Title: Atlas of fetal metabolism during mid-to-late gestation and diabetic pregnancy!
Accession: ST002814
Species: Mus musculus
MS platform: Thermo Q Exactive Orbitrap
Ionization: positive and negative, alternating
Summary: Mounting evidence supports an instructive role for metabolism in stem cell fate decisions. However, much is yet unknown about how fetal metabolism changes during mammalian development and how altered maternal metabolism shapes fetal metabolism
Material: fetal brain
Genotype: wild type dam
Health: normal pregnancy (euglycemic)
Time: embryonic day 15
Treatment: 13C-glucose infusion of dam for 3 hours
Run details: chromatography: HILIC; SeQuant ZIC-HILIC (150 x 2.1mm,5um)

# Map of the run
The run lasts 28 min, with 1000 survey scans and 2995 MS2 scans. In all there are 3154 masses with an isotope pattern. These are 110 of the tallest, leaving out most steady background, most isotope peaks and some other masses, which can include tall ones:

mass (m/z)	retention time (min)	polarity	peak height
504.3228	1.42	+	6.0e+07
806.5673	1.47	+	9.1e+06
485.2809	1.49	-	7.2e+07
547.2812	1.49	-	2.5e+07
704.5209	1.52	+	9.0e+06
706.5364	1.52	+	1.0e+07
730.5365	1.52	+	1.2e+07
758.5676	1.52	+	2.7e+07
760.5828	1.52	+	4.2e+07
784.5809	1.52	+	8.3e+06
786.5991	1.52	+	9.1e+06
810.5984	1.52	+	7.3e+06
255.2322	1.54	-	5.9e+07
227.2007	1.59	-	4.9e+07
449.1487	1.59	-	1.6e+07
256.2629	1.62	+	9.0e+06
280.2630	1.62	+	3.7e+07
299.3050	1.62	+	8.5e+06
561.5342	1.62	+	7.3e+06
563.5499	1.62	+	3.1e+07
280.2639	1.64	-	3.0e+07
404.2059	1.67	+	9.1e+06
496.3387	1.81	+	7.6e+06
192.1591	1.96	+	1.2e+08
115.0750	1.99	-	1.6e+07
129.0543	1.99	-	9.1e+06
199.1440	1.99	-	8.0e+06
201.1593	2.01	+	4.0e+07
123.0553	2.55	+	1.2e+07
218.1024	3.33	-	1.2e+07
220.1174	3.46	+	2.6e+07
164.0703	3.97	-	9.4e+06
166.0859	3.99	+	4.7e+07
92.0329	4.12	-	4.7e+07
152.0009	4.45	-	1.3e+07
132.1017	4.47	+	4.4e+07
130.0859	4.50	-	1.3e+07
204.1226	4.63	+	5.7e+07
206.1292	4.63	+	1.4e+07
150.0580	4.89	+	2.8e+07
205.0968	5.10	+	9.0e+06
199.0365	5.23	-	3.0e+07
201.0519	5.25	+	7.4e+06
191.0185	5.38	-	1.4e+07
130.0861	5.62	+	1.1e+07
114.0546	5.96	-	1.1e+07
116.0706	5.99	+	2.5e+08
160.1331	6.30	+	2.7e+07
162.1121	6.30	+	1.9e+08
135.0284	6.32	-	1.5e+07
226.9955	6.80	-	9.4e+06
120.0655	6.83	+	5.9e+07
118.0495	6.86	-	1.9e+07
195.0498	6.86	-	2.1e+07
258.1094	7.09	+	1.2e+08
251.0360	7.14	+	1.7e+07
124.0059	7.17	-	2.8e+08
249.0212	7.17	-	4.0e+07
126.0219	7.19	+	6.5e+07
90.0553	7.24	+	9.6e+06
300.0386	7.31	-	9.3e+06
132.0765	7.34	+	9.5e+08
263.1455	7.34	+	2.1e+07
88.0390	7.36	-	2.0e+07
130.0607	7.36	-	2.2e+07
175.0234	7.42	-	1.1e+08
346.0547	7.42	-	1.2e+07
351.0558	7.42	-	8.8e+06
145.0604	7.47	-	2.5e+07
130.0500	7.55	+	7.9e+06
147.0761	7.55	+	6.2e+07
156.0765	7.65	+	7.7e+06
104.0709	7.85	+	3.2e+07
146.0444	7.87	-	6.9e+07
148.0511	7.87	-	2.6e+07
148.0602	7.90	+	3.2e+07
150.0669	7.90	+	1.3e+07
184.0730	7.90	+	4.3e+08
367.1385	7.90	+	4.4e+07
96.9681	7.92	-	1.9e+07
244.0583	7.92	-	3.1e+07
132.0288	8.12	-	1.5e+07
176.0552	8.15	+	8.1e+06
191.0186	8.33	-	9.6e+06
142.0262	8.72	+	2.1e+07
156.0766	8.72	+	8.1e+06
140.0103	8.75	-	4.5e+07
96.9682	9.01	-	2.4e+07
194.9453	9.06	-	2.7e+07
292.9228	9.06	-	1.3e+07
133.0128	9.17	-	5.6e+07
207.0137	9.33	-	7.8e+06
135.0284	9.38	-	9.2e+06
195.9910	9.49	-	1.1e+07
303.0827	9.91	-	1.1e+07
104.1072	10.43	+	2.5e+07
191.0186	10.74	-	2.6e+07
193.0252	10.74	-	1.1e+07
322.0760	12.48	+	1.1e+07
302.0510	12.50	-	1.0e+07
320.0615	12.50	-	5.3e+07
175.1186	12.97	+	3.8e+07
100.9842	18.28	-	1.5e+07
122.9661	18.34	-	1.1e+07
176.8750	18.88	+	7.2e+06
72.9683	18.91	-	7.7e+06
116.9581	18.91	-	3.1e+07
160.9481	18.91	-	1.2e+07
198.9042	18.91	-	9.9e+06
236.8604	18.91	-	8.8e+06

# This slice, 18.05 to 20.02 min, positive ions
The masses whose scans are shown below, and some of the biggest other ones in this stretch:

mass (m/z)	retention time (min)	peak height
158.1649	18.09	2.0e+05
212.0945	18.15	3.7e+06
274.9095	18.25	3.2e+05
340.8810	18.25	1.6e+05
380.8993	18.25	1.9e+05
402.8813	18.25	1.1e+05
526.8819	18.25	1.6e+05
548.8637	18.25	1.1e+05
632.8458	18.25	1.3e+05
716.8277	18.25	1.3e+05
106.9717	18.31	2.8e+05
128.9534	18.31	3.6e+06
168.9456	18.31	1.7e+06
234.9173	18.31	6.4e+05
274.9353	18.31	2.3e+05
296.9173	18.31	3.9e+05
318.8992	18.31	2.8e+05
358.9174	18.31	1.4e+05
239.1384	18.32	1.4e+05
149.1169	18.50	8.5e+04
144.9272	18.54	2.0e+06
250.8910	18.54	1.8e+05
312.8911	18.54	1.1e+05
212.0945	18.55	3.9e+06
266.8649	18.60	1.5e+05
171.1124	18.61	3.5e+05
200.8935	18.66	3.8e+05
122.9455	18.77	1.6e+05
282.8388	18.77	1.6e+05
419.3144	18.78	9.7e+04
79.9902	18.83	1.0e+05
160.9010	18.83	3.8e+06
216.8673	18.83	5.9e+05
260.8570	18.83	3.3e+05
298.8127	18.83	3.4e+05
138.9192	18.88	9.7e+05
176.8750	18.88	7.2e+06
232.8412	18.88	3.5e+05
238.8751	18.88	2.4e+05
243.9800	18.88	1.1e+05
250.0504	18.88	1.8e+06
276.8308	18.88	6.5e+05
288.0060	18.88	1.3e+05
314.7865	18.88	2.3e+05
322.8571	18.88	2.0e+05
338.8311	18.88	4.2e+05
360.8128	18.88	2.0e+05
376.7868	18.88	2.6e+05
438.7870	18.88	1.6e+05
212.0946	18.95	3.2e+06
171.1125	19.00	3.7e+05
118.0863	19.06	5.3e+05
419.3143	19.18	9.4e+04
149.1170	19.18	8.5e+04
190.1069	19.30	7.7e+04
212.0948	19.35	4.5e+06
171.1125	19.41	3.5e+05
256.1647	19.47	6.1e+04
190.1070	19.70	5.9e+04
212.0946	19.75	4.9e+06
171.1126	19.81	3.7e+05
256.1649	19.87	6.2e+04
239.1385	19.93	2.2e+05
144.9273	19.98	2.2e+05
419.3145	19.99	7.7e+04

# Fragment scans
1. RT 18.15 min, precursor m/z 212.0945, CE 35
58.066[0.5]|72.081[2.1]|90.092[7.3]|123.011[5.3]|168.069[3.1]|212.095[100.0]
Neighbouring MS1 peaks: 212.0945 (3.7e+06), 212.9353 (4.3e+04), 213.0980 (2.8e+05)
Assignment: The ion is C7H18NO4S+. Class: Organic sulfonic acids and derivatives.
Assigned peaks: 58.066 C3H8N+ | 72.081 C4H10N+ | 90.092 C4H12NO+ | 123.011 C3H7O3S+ (loss of C4H11NO) | 168.069 C5H14NO3S+ (loss of C2H4O) | 212.095 C7H18NO4S+ (precursor)

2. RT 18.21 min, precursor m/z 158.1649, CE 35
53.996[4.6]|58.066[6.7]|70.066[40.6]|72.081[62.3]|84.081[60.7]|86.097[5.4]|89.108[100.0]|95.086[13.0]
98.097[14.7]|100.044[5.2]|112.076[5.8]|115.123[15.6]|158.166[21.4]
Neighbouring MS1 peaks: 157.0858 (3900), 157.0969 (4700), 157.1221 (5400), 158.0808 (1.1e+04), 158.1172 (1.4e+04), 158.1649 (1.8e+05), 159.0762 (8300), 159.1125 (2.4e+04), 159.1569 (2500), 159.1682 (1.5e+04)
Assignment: C8H20N3+; most likely C8H19N3 as [M+H]+. No structure assigned. Class: Organonitrogen compounds.
Candidates for C8H19N3 [M+H]+, with the chance of each: NCC=CCNCCCCN (in silico) 0.15 | CNCCCNCC=CCN (in silico) 0.03 | other 0.82
Assigned peaks: 58.066 C3H8N+ | 70.066 C4H8N+ (loss of C4H12N2) | 72.081 C4H10N+ (loss of C4H10N2) | 84.081 C5H10N+ (loss of C3H10N2) | 86.097 C5H12N+ (loss of C3H8N2) | 89.108 C4H13N2+ (loss of C4H7N) | 98.097 C6H12N+ (loss of C2H8N2) | 115.123 C6H15N2+ (loss of C2H5N) | 158.166 C8H20N3+ (precursor)

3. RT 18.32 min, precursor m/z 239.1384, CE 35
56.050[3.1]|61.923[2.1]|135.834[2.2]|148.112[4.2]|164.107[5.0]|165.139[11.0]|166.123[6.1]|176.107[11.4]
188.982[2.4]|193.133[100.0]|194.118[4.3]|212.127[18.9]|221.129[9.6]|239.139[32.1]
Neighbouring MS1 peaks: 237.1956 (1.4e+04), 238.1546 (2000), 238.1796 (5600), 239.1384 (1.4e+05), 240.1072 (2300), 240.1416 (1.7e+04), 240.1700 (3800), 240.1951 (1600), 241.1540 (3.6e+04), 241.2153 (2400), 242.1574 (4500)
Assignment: The ion is C12H19N2O3+. Class: Carboxylic acids and derivatives.
Candidates for C12H18N2O3 [M+H]+, with the chance of each: O=C(O)C1C2CNCC(C2)C2CCCC(=O)N21 0.04 | 2-amino-6-(2-formyl-5-methylpyrrol-1-yl)hexanoic acid, Cc1ccc(C=O)n1CCCCC(N)C(=O)O (in silico) 0.04 | O=C(O)C1CC2(CN1)CC1(CCCC1)NC2=O 0.03 | other 0.89
Assigned peaks: 148.112 C10H14N+ (loss of C2H5NO3) | 164.107 C10H14NO+ (loss of C2H5NO2) | 165.139 C10H17N2+ (loss of C2H2O3) | 166.123 C10H16NO+ (loss of C2H3NO2) | 176.107 C11H14NO+ (loss of CH5NO2) | 193.133 C11H17N2O+ (loss of CH2O2) | 194.118 C11H16NO2+ (loss of CH3NO) | 212.127 C11H18NO3+ (loss of HCN) | 221.129 C12H17N2O2+ (loss of H2O) | 239.139 C12H19N2O3+ (precursor)

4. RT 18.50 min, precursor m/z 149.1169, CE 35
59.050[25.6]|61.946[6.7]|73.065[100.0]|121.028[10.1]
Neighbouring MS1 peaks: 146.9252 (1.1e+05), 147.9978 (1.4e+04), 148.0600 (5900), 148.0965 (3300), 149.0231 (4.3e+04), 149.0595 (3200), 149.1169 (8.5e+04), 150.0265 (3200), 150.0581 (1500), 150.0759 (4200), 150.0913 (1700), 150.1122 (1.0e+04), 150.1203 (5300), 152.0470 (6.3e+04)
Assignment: C7H17O3+; most likely C7H16O3 as [M+H]+. No structure assigned. Class: Organooxygen compounds.
Candidates for C7H16O3 [M+H]+, with the chance of each: 1-(1-methoxypropan-2-yloxy)propan-2-ol, COCC(C)OCC(C)O 0.21 | 2-(2-methoxypropoxy)propan-1-ol, COC(C)COC(C)CO 0.03 | other 0.76
Assigned peaks: 59.050 C3H7O+ (loss of C4H10O2) | 73.065 C4H9O+ (loss of C3H8O2)

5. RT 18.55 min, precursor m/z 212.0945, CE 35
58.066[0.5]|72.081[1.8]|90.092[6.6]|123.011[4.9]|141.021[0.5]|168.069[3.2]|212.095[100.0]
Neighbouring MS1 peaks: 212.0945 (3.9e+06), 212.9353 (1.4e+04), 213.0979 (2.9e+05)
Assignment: The ion is C7H18NO4S+. Class: Organic sulfonic acids and derivatives.
Assigned peaks: 58.066 C3H8N+ | 72.081 C4H10N+ | 90.092 C4H12NO+ | 123.011 C3H7O3S+ (loss of C4H11NO) | 141.021 C3H9O4S+ (loss of C4H9N) | 168.069 C5H14NO3S+ (loss of C2H4O) | 212.095 C7H18NO4S+ (precursor)

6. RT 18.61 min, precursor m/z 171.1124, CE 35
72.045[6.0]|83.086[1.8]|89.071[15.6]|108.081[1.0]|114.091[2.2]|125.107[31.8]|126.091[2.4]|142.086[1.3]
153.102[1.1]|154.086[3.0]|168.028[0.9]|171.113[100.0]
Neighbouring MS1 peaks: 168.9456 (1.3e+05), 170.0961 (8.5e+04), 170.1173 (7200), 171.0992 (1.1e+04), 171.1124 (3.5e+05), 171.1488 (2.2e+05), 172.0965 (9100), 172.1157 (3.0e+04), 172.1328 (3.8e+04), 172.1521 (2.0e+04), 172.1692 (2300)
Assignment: The ion is C8H15N2O2+.
Candidates for C8H14N2O2 [M+H]+, with the chance of each: 1,5-diazecane-2,6-dione, O=C1CCCCNC(=O)CCN1 0.10 | other 0.90
Assigned peaks: 72.045 C3H6NO+ (loss of C5H9NO) | 83.086 C6H11+ (loss of C2H4N2O2) | 89.071 C3H9N2O+ (loss of C5H6O) | 114.091 C6H12NO+ (loss of C2H3NO) | 125.107 C7H13N2+ (loss of CH2O2) | 126.091 C7H12NO+ (loss of CH3NO) | 142.086 C7H12NO2+ (loss of CH3N) | 154.086 C8H12NO2+ (loss of NH3) | 171.113 C8H15N2O2+ (precursor)

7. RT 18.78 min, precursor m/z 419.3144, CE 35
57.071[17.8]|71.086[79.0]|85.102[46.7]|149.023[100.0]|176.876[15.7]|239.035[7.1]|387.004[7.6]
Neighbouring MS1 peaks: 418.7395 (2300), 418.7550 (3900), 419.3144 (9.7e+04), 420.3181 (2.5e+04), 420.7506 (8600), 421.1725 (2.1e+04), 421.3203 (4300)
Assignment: The ion is C26H43O4+. Class: Benzene and substituted derivatives.
Assigned peaks: 57.071 C4H9+ | 71.086 C5H11+ | 85.102 C6H13+ | 149.023 C8H5O3+

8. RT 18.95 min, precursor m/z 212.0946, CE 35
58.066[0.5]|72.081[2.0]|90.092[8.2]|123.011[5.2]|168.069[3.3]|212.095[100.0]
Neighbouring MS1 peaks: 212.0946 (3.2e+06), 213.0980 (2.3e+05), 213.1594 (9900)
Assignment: The ion is C7H18NO4S+. Class: Organic sulfonic acids and derivatives.
Assigned peaks: 72.081 C4H10N+ | 90.092 C4H12NO+ | 123.011 C3H7O3S+ (loss of C4H11NO) | 168.069 C5H14NO3S+ (loss of C2H4O) | 212.095 C7H18NO4S+ (precursor)

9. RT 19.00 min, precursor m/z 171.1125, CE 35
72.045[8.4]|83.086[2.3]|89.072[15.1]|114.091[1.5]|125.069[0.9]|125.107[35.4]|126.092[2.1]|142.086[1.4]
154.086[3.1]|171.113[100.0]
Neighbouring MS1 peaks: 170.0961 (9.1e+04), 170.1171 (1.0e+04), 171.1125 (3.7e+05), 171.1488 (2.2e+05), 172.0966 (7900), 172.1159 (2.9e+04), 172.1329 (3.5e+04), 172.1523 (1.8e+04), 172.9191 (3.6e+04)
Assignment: The ion is C8H15N2O2+.
Candidates for C8H14N2O2 [M+H]+, with the chance of each: 1,5-diazecane-2,6-dione, O=C1CCCCNC(=O)CCN1 0.10 | other 0.90
Assigned peaks: 72.045 C3H6NO+ (loss of C5H9NO) | 83.086 C6H11+ (loss of C2H4N2O2) | 89.072 C3H9N2O+ (loss of C5H6O) | 114.091 C6H12NO+ (loss of C2H3NO) | 125.107 C7H13N2+ (loss of CH2O2) | 126.092 C7H12NO+ (loss of CH3NO) | 142.086 C7H12NO2+ (loss of CH3N) | 154.086 C8H12NO2+ (loss of NH3) | 171.113 C8H15N2O2+ (precursor)

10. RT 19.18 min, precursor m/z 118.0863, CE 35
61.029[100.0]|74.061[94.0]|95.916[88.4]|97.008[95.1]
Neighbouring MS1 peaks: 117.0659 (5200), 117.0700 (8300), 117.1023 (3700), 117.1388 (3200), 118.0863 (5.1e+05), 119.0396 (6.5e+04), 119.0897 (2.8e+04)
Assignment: The ion is C5H12NO2+.
Assigned peaks: 61.029 C2H5O2+ (loss of C3H7N) | 74.061 C3H8NO+ (loss of C2H4O)

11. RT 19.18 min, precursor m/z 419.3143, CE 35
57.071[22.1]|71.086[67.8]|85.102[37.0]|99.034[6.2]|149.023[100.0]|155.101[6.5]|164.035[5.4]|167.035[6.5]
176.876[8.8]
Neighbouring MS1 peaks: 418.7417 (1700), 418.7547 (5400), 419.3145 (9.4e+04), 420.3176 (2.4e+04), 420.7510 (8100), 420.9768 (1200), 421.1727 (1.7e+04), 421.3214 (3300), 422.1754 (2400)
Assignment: The ion is C26H43O4+. Class: Benzene and substituted derivatives.
Assigned peaks: 57.071 C4H9+ | 71.086 C5H11+ | 85.102 C6H13+ | 149.023 C8H5O3+

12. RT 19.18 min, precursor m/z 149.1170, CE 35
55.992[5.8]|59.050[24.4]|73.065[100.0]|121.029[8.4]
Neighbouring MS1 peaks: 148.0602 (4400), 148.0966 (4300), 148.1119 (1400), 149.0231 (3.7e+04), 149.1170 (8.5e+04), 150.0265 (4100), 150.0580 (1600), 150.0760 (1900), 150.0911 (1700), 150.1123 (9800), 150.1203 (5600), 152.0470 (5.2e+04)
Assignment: C7H17O3+; most likely C7H16O3 as [M+H]+. No structure assigned. Class: Organooxygen compounds.
Candidates for C7H16O3 [M+H]+, with the chance of each: 1-(1-methoxypropan-2-yloxy)propan-2-ol, COCC(C)OCC(C)O 0.21 | 2-(2-methoxypropoxy)propan-1-ol, COC(C)COC(C)CO 0.03 | other 0.76
Assigned peaks: 59.050 C3H7O+ (loss of C4H10O2) | 73.065 C4H9O+ (loss of C3H8O2)

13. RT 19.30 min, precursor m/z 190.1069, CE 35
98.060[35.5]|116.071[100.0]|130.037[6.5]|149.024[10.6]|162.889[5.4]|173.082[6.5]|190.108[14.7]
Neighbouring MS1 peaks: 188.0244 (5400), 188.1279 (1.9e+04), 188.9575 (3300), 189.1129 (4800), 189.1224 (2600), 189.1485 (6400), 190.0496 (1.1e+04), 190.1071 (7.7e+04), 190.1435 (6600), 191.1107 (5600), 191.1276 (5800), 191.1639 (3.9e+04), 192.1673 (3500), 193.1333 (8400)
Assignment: The ion is C8H16NO4+. Class: Carboxylic acids and derivatives.
Assigned peaks: 98.060 C5H8NO+ (loss of C3H8O3) | 116.071 C5H10NO2+ (loss of C3H6O2) | 173.082 C8H13O4+ (loss of NH3) | 190.108 C8H16NO4+ (precursor)

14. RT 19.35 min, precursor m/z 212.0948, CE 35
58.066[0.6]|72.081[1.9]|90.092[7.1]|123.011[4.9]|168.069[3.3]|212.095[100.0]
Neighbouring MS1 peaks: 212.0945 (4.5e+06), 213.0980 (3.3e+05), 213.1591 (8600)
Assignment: The ion is C7H18NO4S+. Class: Organic sulfonic acids and derivatives.
Assigned peaks: 58.066 C3H8N+ | 72.081 C4H10N+ | 90.092 C4H12NO+ | 123.011 C3H7O3S+ (loss of C4H11NO) | 168.069 C5H14NO3S+ (loss of C2H4O) | 212.095 C7H18NO4S+ (precursor)

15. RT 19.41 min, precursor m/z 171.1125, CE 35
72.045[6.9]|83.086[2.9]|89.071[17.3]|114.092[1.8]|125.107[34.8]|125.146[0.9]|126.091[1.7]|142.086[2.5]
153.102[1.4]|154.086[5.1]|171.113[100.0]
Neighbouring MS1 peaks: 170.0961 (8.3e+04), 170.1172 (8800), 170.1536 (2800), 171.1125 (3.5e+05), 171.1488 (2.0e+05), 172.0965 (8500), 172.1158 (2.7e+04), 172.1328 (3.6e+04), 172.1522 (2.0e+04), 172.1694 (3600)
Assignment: The ion is C8H15N2O2+.
Candidates for C8H14N2O2 [M+H]+, with the chance of each: 1,5-diazecane-2,6-dione, O=C1CCCCNC(=O)CCN1 0.10 | other 0.90
Assigned peaks: 72.045 C3H6NO+ (loss of C5H9NO) | 83.086 C6H11+ (loss of C2H4N2O2) | 89.071 C3H9N2O+ (loss of C5H6O) | 114.092 C6H12NO+ (loss of C2H3NO) | 125.107 C7H13N2+ (loss of CH2O2) | 126.091 C7H12NO+ (loss of CH3NO) | 142.086 C7H12NO2+ (loss of CH3N) | 153.102 C8H13N2O+ (loss of H2O) | 154.086 C8H12NO2+ (loss of NH3) | 171.113 C8H15N2O2+ (precursor)

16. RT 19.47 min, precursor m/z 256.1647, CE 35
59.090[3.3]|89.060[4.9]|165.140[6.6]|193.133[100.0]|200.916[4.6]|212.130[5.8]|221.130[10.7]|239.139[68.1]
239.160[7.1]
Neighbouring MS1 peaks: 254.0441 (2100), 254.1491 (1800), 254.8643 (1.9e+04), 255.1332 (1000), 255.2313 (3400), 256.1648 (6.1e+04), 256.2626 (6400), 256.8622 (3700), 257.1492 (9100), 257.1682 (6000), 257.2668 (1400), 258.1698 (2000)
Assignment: C12H22N3O3+; most likely C12H18N2O3 as [M+NH4]+. No structure assigned.
Assigned peaks: 193.133 C11H17N2O+ (loss of CH5NO2) | 221.130 C12H17N2O2+ (loss of H2O + NH3) | 239.139 C12H19N2O3+ (loss of NH3)

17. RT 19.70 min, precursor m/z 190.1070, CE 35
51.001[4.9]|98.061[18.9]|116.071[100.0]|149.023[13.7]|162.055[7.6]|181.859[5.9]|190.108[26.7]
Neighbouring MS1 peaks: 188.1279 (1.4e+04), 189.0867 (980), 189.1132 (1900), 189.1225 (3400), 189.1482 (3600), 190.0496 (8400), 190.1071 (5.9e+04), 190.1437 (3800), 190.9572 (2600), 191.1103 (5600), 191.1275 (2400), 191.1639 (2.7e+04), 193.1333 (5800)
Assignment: The ion is C8H16NO4+. Class: Carboxylic acids and derivatives.
Assigned peaks: 98.061 C5H8NO+ (loss of C3H8O3) | 116.071 C5H10NO2+ (loss of C3H6O2) | 190.108 C8H16NO4+ (precursor)

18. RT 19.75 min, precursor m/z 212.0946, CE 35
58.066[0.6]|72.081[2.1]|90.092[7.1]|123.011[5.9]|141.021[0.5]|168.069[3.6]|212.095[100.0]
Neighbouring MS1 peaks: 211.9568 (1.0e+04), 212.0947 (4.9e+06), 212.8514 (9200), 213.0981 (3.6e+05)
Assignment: The ion is C7H18NO4S+. Class: Organic sulfonic acids and derivatives.
Assigned peaks: 58.066 C3H8N+ | 72.081 C4H10N+ | 90.092 C4H12NO+ | 123.011 C3H7O3S+ (loss of C4H11NO) | 141.021 C3H9O4S+ (loss of C4H9N) | 168.069 C5H14NO3S+ (loss of C2H4O) | 212.095 C7H18NO4S+ (precursor)

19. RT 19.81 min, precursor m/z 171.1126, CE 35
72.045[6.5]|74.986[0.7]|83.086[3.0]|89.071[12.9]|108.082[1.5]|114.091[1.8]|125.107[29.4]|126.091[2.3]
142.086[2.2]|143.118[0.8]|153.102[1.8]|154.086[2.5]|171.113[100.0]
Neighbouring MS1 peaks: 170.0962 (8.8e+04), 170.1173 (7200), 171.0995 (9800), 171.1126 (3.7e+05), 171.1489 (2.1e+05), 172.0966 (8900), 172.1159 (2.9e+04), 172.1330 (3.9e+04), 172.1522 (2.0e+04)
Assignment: The ion is C8H15N2O2+.
Candidates for C8H14N2O2 [M+H]+, with the chance of each: 1,5-diazecane-2,6-dione, O=C1CCCCNC(=O)CCN1 0.10 | other 0.90
Assigned peaks: 72.045 C3H6NO+ (loss of C5H9NO) | 83.086 C6H11+ (loss of C2H4N2O2) | 89.071 C3H9N2O+ (loss of C5H6O) | 108.082 C7H10N+ (loss of CH5NO2) | 114.091 C6H12NO+ (loss of C2H3NO) | 125.107 C7H13N2+ (loss of CH2O2) | 126.091 C7H12NO+ (loss of CH3NO) | 142.086 C7H12NO2+ (loss of CH3N) | 153.102 C8H13N2O+ (loss of H2O) | 154.086 C8H12NO2+ (loss of NH3) | 171.113 C8H15N2O2+ (precursor)

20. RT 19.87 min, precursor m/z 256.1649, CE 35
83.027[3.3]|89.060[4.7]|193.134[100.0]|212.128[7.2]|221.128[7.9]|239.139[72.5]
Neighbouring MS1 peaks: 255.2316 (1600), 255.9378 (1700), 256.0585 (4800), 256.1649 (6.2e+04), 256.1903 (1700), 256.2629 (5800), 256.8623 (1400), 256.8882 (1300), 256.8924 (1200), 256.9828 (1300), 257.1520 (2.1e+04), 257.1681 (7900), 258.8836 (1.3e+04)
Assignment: C12H22N3O3+; most likely C12H18N2O3 as [M+NH4]+. No structure assigned.
Assigned peaks: 193.134 C11H17N2O+ (loss of CH5NO2) | 212.128 C11H18NO3+ (loss of CH4N2) | 221.128 C12H17N2O2+ (loss of H2O + NH3) | 239.139 C12H19N2O3+ (loss of NH3)

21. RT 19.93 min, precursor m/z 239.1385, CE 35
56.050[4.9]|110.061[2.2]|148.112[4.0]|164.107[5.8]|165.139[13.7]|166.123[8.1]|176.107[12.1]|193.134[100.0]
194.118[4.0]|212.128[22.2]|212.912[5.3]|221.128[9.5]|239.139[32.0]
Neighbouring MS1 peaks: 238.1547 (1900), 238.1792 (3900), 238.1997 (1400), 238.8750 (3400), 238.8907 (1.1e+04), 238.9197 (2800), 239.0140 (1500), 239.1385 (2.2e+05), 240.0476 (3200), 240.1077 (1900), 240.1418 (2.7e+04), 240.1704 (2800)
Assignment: The ion is C12H19N2O3+. Class: Carboxylic acids and derivatives.
Assigned peaks: 56.050 C3H6N+ | 148.112 C10H14N+ (loss of C2H5NO3) | 164.107 C10H14NO+ (loss of C2H5NO2) | 165.139 C10H17N2+ (loss of C2H2O3) | 166.123 C10H16NO+ (loss of C2H3NO2) | 176.107 C11H14NO+ (loss of CH5NO2) | 193.134 C11H17N2O+ (loss of CH2O2) | 212.128 C11H18NO3+ (loss of HCN) | 221.128 C12H17N2O2+ (loss of H2O) | 239.139 C12H19N2O3+ (precursor)

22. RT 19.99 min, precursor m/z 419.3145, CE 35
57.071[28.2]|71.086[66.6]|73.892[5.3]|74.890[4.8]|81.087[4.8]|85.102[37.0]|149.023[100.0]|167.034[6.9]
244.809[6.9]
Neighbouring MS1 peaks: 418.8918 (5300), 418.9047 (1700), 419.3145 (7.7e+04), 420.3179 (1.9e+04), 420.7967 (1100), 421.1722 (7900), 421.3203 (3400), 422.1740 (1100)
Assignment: Level 4: C26H43O4+.
Assigned peaks: 57.071 C4H9+ | 71.086 C5H11+ | 85.102 C6H13+ | 149.023 C8H5O3+ | 167.034 C8H7O4+

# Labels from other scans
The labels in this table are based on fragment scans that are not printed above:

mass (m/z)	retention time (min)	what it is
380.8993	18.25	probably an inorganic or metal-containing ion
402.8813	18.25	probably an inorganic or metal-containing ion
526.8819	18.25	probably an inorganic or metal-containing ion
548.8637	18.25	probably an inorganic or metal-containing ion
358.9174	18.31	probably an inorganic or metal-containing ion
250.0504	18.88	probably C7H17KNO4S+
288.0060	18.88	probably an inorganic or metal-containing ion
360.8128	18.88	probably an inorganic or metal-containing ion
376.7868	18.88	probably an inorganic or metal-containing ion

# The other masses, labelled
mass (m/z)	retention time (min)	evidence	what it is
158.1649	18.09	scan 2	probably C8H19N3 [M+H]+
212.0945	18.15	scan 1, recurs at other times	C7H18NO4S+ (perhaps background, or a peak's tail)
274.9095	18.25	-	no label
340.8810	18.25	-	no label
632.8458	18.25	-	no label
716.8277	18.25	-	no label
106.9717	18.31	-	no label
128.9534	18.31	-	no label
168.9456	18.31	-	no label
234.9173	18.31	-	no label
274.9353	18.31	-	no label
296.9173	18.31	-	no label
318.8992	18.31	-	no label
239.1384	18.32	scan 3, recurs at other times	C12H19N2O3+ (perhaps background, or a peak's tail)
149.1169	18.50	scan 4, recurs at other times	probably C7H16O3 [M+H]+ (perhaps background, or a peak's tail)
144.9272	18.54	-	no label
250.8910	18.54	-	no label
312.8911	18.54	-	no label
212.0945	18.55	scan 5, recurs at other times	C7H18NO4S+ (perhaps background, or a peak's tail)
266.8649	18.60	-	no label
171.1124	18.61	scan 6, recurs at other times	C8H15N2O2+ (perhaps background, or a peak's tail)
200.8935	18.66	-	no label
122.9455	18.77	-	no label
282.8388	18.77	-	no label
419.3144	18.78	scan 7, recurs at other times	C26H43O4+ (perhaps background, or a peak's tail)
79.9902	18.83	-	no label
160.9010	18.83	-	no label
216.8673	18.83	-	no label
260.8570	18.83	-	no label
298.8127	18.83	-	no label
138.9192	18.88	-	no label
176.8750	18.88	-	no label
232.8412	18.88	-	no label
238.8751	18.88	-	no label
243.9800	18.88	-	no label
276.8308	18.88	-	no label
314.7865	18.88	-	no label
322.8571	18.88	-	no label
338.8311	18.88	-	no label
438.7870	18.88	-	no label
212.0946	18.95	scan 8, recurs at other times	C7H18NO4S+ (perhaps background, or a peak's tail)
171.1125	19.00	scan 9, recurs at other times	C8H15N2O2+ (perhaps background, or a peak's tail)
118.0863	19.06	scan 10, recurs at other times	C5H12NO2+ (perhaps background, or a peak's tail)
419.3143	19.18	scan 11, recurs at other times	C26H43O4+ (perhaps background, or a peak's tail)
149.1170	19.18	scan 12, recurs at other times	probably C7H16O3 [M+H]+ (perhaps background, or a peak's tail)
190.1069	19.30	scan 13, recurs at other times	C8H16NO4+ (perhaps background, or a peak's tail)
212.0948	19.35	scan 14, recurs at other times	C7H18NO4S+ (perhaps background, or a peak's tail)
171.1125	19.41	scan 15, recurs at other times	C8H15N2O2+ (perhaps background, or a peak's tail)
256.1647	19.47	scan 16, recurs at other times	probably C12H18N2O3 [M+NH4]+ (perhaps background, or a peak's tail)
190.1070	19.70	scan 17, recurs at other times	C8H16NO4+ (perhaps background, or a peak's tail)
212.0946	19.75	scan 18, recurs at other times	C7H18NO4S+ (perhaps background, or a peak's tail)
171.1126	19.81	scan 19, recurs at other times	C8H15N2O2+ (perhaps background, or a peak's tail)
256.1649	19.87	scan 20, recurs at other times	probably C12H18N2O3 [M+NH4]+ (perhaps background, or a peak's tail)
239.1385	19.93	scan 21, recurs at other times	C12H19N2O3+ (perhaps background, or a peak's tail)
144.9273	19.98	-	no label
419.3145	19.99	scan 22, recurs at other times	C26H43O4+ (perhaps background, or a peak's tail)